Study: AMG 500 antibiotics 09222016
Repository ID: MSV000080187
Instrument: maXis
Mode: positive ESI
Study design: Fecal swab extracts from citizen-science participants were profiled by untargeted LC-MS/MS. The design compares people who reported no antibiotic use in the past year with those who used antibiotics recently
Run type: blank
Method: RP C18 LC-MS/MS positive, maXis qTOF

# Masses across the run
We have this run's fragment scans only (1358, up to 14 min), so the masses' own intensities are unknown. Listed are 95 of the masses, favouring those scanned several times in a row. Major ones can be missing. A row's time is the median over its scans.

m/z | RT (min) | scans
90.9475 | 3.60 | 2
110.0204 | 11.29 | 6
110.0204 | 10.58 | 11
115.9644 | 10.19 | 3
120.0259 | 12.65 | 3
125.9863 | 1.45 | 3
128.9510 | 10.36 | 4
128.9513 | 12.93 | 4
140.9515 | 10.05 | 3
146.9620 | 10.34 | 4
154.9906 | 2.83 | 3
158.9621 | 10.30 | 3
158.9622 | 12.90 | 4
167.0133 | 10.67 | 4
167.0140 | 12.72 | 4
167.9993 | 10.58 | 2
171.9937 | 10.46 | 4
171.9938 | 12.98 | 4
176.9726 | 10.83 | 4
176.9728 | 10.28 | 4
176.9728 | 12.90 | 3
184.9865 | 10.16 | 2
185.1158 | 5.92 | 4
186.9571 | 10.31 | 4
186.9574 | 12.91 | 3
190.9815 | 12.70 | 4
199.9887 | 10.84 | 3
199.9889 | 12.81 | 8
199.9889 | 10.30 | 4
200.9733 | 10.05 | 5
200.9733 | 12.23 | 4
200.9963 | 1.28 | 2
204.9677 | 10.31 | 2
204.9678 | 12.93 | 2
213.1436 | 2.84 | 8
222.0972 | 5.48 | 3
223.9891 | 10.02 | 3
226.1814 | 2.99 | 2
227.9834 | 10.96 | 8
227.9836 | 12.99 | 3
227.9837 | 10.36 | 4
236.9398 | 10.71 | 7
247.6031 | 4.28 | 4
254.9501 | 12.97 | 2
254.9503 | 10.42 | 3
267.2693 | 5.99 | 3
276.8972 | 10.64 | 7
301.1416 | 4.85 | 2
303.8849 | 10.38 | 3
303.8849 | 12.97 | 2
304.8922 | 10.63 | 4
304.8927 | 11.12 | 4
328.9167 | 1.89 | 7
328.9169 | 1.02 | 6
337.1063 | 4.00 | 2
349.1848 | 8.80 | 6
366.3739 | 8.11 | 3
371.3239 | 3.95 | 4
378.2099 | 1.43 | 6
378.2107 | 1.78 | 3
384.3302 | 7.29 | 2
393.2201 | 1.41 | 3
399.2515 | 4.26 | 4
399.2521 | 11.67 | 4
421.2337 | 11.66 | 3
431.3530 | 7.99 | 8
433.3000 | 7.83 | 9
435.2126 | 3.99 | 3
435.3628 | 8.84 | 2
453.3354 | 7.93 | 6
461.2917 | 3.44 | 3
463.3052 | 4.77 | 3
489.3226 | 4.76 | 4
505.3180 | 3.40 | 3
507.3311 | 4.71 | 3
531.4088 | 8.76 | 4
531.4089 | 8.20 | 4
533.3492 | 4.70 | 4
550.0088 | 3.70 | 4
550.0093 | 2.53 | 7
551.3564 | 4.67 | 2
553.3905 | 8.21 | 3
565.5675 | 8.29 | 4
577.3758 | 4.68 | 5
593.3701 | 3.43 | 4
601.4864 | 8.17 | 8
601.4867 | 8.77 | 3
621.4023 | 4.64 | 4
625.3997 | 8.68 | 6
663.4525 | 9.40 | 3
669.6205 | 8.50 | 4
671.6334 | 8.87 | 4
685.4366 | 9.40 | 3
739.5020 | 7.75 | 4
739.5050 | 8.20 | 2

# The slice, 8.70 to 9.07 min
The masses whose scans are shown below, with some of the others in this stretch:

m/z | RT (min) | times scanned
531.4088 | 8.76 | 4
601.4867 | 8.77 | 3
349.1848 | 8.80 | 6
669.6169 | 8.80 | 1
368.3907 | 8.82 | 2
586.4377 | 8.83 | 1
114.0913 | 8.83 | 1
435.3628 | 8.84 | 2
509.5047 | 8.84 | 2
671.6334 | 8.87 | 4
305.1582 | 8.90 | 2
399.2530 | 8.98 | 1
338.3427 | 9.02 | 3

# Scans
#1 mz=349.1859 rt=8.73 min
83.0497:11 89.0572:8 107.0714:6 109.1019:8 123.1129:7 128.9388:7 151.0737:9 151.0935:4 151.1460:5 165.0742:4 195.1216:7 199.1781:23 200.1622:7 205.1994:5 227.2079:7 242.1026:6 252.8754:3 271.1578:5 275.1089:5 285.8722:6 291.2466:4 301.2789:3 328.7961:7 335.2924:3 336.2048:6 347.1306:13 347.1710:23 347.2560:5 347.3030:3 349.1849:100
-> Formula: undetermined. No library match.

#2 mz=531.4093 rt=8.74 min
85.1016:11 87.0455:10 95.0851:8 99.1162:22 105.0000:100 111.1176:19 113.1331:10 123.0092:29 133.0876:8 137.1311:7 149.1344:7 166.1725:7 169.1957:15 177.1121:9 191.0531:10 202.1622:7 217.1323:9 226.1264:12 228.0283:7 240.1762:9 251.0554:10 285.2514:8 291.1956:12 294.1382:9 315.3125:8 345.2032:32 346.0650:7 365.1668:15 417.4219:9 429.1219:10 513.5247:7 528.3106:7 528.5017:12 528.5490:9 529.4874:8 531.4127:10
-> Likely formula C30H58O5S ([M+H]+, ion C30H59O5S+). (p = 0.71).
Chance of each structure for C30H58O5S [M+H]+: 0.19 Didodecyl 3,3'-sulphinylbispropionate, CCCCCCCCCCCCOC(=O)CC[S+]([O-])CCC(=O)OCCCCCCCCCCCC | 0.07 CCCCCCCCCCCCOC(=O)CCSCCC(=O)OCCCCCCC(O)CCCCC | 0.74 other
Peak formulas, by exact mass: 85.1016: C6H13+ | 95.0851: C7H11+ | 99.1162: C7H15+ | 105.0000: C3H5O2S+ | 111.1176: C8H15+ | 113.1331: C8H17+ | 169.1957: C12H25+ | 191.0531: C11H11OS+ | 291.1956: C18H27O3+ | 531.4127: C30H59O5S+ (precursor)

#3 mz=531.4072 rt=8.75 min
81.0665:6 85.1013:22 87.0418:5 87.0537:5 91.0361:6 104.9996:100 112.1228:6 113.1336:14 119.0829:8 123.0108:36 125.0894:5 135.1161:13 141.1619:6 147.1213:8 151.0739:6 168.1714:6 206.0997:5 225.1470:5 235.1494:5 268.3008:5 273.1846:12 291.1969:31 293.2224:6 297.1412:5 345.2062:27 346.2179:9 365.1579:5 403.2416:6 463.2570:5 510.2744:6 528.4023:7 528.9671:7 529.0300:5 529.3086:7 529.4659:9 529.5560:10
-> Likely formula C30H58O5S ([M+H]+, ion C30H59O5S+). (p = 0.85).
Chance of each structure for C30H58O5S [M+H]+: 0.19 Didodecyl 3,3'-sulphinylbispropionate, CCCCCCCCCCCCOC(=O)CC[S+]([O-])CCC(=O)OCCCCCCCCCCCC | 0.08 CCCCCCCCCCCCOC(=O)CCSCCC(=O)OCCCCCCC(O)CCCCC | 0.73 other
Peak formulas, by exact mass: 85.1013: C6H13+ | 104.9996: C3H5O2S+ | 123.0108: C3H7O3S+ | 135.1161: C10H15+ | 225.1470: C13H21O3+ | 273.1846: C18H25O2+

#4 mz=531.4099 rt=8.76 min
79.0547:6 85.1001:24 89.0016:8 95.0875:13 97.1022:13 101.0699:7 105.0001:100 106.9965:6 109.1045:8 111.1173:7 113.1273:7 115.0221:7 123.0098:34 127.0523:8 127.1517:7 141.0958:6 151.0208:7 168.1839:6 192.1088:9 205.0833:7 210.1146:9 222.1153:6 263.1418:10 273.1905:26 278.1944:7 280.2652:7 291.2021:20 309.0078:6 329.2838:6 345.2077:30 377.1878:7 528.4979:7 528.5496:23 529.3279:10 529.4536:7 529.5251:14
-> Likely formula C30H58O5S ([M+H]+, ion C30H59O5S+). (p = 0.84).
Chance of each structure for C30H58O5S [M+H]+: 0.14 Didodecyl 3,3'-sulphinylbispropionate, CCCCCCCCCCCCOC(=O)CC[S+]([O-])CCC(=O)OCCCCCCCCCCCC | 0.11 CCCCCCCCCCCCOC(=O)CCSCCC(=O)OCCCCCCC(O)CCCCC | 0.75 other
Peak formulas, by exact mass: 79.0547: C6H7+ | 85.1001: C6H13+ | 97.1022: C7H13+ | 105.0001: C3H5O2S+ | 106.9965: C2H3O5+ | 111.1173: C8H15+ | 115.0221: C5H7OS+ | 151.0208: C8H7OS+ | 345.2077: C18H33O4S+ (loss of C12H26O)

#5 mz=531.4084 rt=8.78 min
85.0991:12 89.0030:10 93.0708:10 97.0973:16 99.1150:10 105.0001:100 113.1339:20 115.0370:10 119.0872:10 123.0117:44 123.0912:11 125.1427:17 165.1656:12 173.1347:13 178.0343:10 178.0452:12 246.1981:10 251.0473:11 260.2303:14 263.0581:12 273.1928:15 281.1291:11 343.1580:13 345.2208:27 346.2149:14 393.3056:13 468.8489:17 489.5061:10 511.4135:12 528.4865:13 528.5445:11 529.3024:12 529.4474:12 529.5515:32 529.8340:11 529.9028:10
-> Likely formula C30H58O5S ([M+H]+, ion C30H59O5S+).

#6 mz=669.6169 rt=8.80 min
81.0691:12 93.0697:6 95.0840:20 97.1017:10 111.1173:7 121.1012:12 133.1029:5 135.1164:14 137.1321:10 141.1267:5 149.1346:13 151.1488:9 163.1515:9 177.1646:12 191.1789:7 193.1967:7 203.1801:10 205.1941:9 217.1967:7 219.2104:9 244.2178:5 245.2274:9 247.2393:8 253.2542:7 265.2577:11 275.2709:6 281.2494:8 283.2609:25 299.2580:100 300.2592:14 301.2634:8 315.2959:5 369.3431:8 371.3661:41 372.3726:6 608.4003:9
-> Formula candidates: C45H81O3+ 0.71. If right, neutral C45H80O3, [M+H]+. Assuming C45H81O3+: fragment formulas: 371.3661 C27H47+, 299.2580 C18H35O3+, 245.2274 C18H29+, 219.2104 C16H27+, 205.1941 C15H25+, 203.1801 C15H23+, 191.1789 C14H23+, 177.1646 C13H21+, 151.1488 C11H19+, 141.1267 C9H17O+, 137.1321 C10H17+, 135.1164 C10H15+, 121.1012 C9H13+, 111.1173 C8H15+, 97.1017 C7H13+, 93.0697 C7H9+, 81.0691 C6H9+. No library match.

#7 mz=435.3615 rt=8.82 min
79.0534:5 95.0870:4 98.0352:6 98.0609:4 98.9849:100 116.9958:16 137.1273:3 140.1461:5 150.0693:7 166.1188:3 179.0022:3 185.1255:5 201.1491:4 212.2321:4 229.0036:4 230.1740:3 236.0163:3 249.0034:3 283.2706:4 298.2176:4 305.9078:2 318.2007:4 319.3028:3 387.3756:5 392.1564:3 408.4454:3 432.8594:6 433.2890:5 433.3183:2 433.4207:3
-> Tentatively Tris(2-ethylhexyl)phosphate, CCCCC(CC)COP(=O)(OCC(CC)CCCC)OCC(CC)CCCC or a related isomer (C24H51O4P, [M+H]+). (p = 0.55). Class: Organic phosphoric acids and derivatives.
Chance of each structure for C24H51O4P [M+H]+: 0.34 Tris(2-ethylhexyl)phosphate, CCCCC(CC)COP(=O)(OCC(CC)CCCC)OCC(CC)CCCC | 0.66 other
Peak formulas, by exact mass: 79.0534: C6H7+ | 98.9849: H4O4P+

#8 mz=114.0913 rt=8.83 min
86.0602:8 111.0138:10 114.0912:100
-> Best ion formula, uncertain: C6H12NO+. Possibly formed in the source.

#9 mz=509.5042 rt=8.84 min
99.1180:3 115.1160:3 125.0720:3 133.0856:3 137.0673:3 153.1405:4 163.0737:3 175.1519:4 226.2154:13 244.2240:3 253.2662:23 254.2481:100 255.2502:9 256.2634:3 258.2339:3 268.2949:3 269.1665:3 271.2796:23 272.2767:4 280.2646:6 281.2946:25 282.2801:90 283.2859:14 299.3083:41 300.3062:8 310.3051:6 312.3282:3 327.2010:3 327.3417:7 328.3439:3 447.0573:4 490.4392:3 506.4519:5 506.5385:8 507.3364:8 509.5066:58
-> Tentatively N-[2-(tetradecanoylamino)ethyl]hexadecanamide, CCCCCCCCCCCCCCCC(=O)NCCNC(=O)CCCCCCCCCCCCC or a related isomer (C32H64N2O2, [M+H]+). This scan alone may not settle the call. (p = 0.68).
Peak formulas, by exact mass: 226.2154: C14H28NO+ | 254.2481: C16H32NO+ | 280.2646: C18H34NO+ | 281.2946: C18H37N2+ | 282.2801: C18H36NO+ | 509.5066: C32H65N2O2+ (precursor)

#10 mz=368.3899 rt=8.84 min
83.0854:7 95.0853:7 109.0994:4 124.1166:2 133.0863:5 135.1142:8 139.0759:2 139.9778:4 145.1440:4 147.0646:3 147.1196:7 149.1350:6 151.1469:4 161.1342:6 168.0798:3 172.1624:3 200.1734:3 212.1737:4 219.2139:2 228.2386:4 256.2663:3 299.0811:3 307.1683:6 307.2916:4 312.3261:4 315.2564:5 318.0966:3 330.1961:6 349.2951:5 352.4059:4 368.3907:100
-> Losses from the precursor: C4H8 to 312.3261. Formula: undetermined. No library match.

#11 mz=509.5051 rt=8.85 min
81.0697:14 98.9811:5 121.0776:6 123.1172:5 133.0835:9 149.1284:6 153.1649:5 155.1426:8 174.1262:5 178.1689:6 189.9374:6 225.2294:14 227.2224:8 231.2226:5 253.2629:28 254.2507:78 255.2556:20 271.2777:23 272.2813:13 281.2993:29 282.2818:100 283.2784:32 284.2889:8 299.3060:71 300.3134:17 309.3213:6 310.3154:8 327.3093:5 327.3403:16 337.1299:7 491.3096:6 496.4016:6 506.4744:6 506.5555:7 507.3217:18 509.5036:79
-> Best ion formula, uncertain: C32H65N2O2+. This scan alone may not settle the call.

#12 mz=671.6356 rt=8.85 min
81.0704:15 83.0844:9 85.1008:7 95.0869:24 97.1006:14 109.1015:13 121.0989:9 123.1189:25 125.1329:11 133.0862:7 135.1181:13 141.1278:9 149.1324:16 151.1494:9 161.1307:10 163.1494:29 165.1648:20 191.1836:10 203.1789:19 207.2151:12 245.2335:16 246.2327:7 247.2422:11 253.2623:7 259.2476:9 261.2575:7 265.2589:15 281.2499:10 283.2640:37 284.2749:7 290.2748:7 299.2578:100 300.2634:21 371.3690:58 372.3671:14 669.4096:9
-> Likely formula C45H82O3 ([M+H]+, ion C45H83O3+). (p = 0.73).
Peak formulas, by exact mass: 81.0704: C6H9+ | 85.1008: C6H13+ | 97.1006: C7H13+ | 109.1015: C8H13+ | 125.1329: C9H17+ | 141.1278: C9H17O+ | 149.1324: C11H17+ | 203.1789: C15H23+ | 247.2422: C18H31+ | 261.2575: C19H33+ | 283.2640: C18H35O2+ | 299.2578: C18H35O3+ | 371.3690: C27H47+

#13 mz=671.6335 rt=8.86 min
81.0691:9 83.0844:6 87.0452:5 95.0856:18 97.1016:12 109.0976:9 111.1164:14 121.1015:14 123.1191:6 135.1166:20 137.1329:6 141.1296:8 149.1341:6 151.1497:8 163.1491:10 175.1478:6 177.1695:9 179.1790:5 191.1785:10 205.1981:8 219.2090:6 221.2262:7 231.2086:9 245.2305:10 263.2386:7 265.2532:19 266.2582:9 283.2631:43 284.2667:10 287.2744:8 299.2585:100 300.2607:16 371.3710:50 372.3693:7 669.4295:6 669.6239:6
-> Likely formula C45H82O3 ([M+H]+, ion C45H83O3+). (p = 0.74).
Peak formulas, by exact mass: 81.0691: C6H9+ | 95.0856: C7H11+ | 97.1016: C7H13+ | 111.1164: C8H15+ | 121.1015: C9H13+ | 135.1166: C10H15+ | 137.1329: C10H17+ | 175.1478: C13H19+ | 179.1790: C13H23+ | 191.1785: C14H23+ | 221.2262: C16H29+ | 265.2532: C18H33O+ | 283.2631: C18H35O2+ | 287.2744: C21H35+ | 299.2585: C18H35O3+

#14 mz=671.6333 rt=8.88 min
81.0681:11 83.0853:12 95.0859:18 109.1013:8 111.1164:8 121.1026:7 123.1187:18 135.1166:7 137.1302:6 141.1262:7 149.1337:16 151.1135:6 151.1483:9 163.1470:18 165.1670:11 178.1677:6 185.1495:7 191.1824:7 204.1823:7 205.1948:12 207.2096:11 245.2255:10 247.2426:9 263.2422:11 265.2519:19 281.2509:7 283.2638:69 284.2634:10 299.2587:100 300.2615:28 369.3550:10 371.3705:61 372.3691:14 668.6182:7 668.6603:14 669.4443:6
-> Formula: undetermined. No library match.

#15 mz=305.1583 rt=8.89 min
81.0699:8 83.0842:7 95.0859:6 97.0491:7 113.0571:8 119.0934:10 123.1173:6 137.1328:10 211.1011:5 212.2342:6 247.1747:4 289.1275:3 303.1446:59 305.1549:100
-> Formula candidates: C14H25O7+ 0.22. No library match.

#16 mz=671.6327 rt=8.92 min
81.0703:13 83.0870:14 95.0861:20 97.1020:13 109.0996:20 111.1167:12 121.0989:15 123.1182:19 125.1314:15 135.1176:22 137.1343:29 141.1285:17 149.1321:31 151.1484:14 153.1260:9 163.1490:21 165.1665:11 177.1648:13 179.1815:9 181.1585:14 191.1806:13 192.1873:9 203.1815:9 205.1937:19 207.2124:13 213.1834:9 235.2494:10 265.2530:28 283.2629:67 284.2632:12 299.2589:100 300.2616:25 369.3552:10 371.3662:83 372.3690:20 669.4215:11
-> Likely formula C45H82O3 ([M+H]+, ion C45H83O3+). (p = 0.74).
Peak formulas, by exact mass: 81.0703: C6H9+ | 95.0861: C7H11+ | 97.1020: C7H13+ | 111.1167: C8H15+ | 125.1314: C9H17+ | 135.1176: C10H15+ | 149.1321: C11H17+ | 151.1484: C11H19+ | 163.1490: C12H19+ | 177.1648: C13H21+ | 181.1585: C12H21O+ | 205.1937: C15H25+ | 213.1834: C13H25O2+ | 265.2530: C18H33O+ | 283.2629: C18H35O2+ | 299.2589: C18H35O3+ | 371.3662: C27H47+

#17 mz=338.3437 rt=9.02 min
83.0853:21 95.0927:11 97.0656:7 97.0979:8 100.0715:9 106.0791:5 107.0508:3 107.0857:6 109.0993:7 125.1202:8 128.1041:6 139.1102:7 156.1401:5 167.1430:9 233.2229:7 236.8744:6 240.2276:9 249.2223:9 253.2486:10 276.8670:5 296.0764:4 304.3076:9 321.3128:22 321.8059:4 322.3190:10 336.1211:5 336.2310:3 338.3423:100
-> Composition C22H44NO+; not identified further. This scan alone may not settle the call.

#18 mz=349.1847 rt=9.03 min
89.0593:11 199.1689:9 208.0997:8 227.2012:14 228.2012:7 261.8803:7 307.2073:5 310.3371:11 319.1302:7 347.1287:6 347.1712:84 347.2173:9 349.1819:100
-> Formula candidates: C16H29O8+ 0.21. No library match.

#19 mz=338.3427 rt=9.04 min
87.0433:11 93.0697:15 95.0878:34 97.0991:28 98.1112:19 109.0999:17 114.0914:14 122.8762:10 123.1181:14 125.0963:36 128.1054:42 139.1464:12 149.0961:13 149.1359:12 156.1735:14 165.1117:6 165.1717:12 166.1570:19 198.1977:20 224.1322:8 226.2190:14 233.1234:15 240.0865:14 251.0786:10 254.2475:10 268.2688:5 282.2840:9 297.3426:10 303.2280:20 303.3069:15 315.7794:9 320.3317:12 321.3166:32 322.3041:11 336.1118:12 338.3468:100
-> Losses from the precursor: NH3 to 321.3166, H2O to 320.3317, H2O + NH3 to 303.3069. Formula: undetermined. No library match.

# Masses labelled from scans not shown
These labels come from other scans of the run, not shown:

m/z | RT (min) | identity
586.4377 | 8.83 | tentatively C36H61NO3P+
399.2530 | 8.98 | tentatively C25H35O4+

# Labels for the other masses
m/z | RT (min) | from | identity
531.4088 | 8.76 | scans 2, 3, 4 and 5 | probably C30H58O5S [M+H]+
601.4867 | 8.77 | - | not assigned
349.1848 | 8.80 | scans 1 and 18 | not assigned
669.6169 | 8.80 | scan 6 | not assigned
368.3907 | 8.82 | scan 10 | not assigned
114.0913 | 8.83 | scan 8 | tentatively C6H12NO+
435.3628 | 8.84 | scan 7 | tentatively Tris(2-ethylhexyl)phosphate or an isomer, C24H51O4P [M+H]+, usually a lab contaminant
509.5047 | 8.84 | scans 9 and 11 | tentatively N-[2-(tetradecanoylamino)ethyl]hexadecanamide or an isomer, C32H64N2O2 [M+H]+, usually a lab contaminant
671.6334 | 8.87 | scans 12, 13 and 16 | probably C45H82O3 [M+H]+
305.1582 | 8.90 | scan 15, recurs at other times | not assigned (perhaps background, or a peak's tail)
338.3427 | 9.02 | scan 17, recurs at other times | probably C22H44NO+ (perhaps background, or a peak's tail)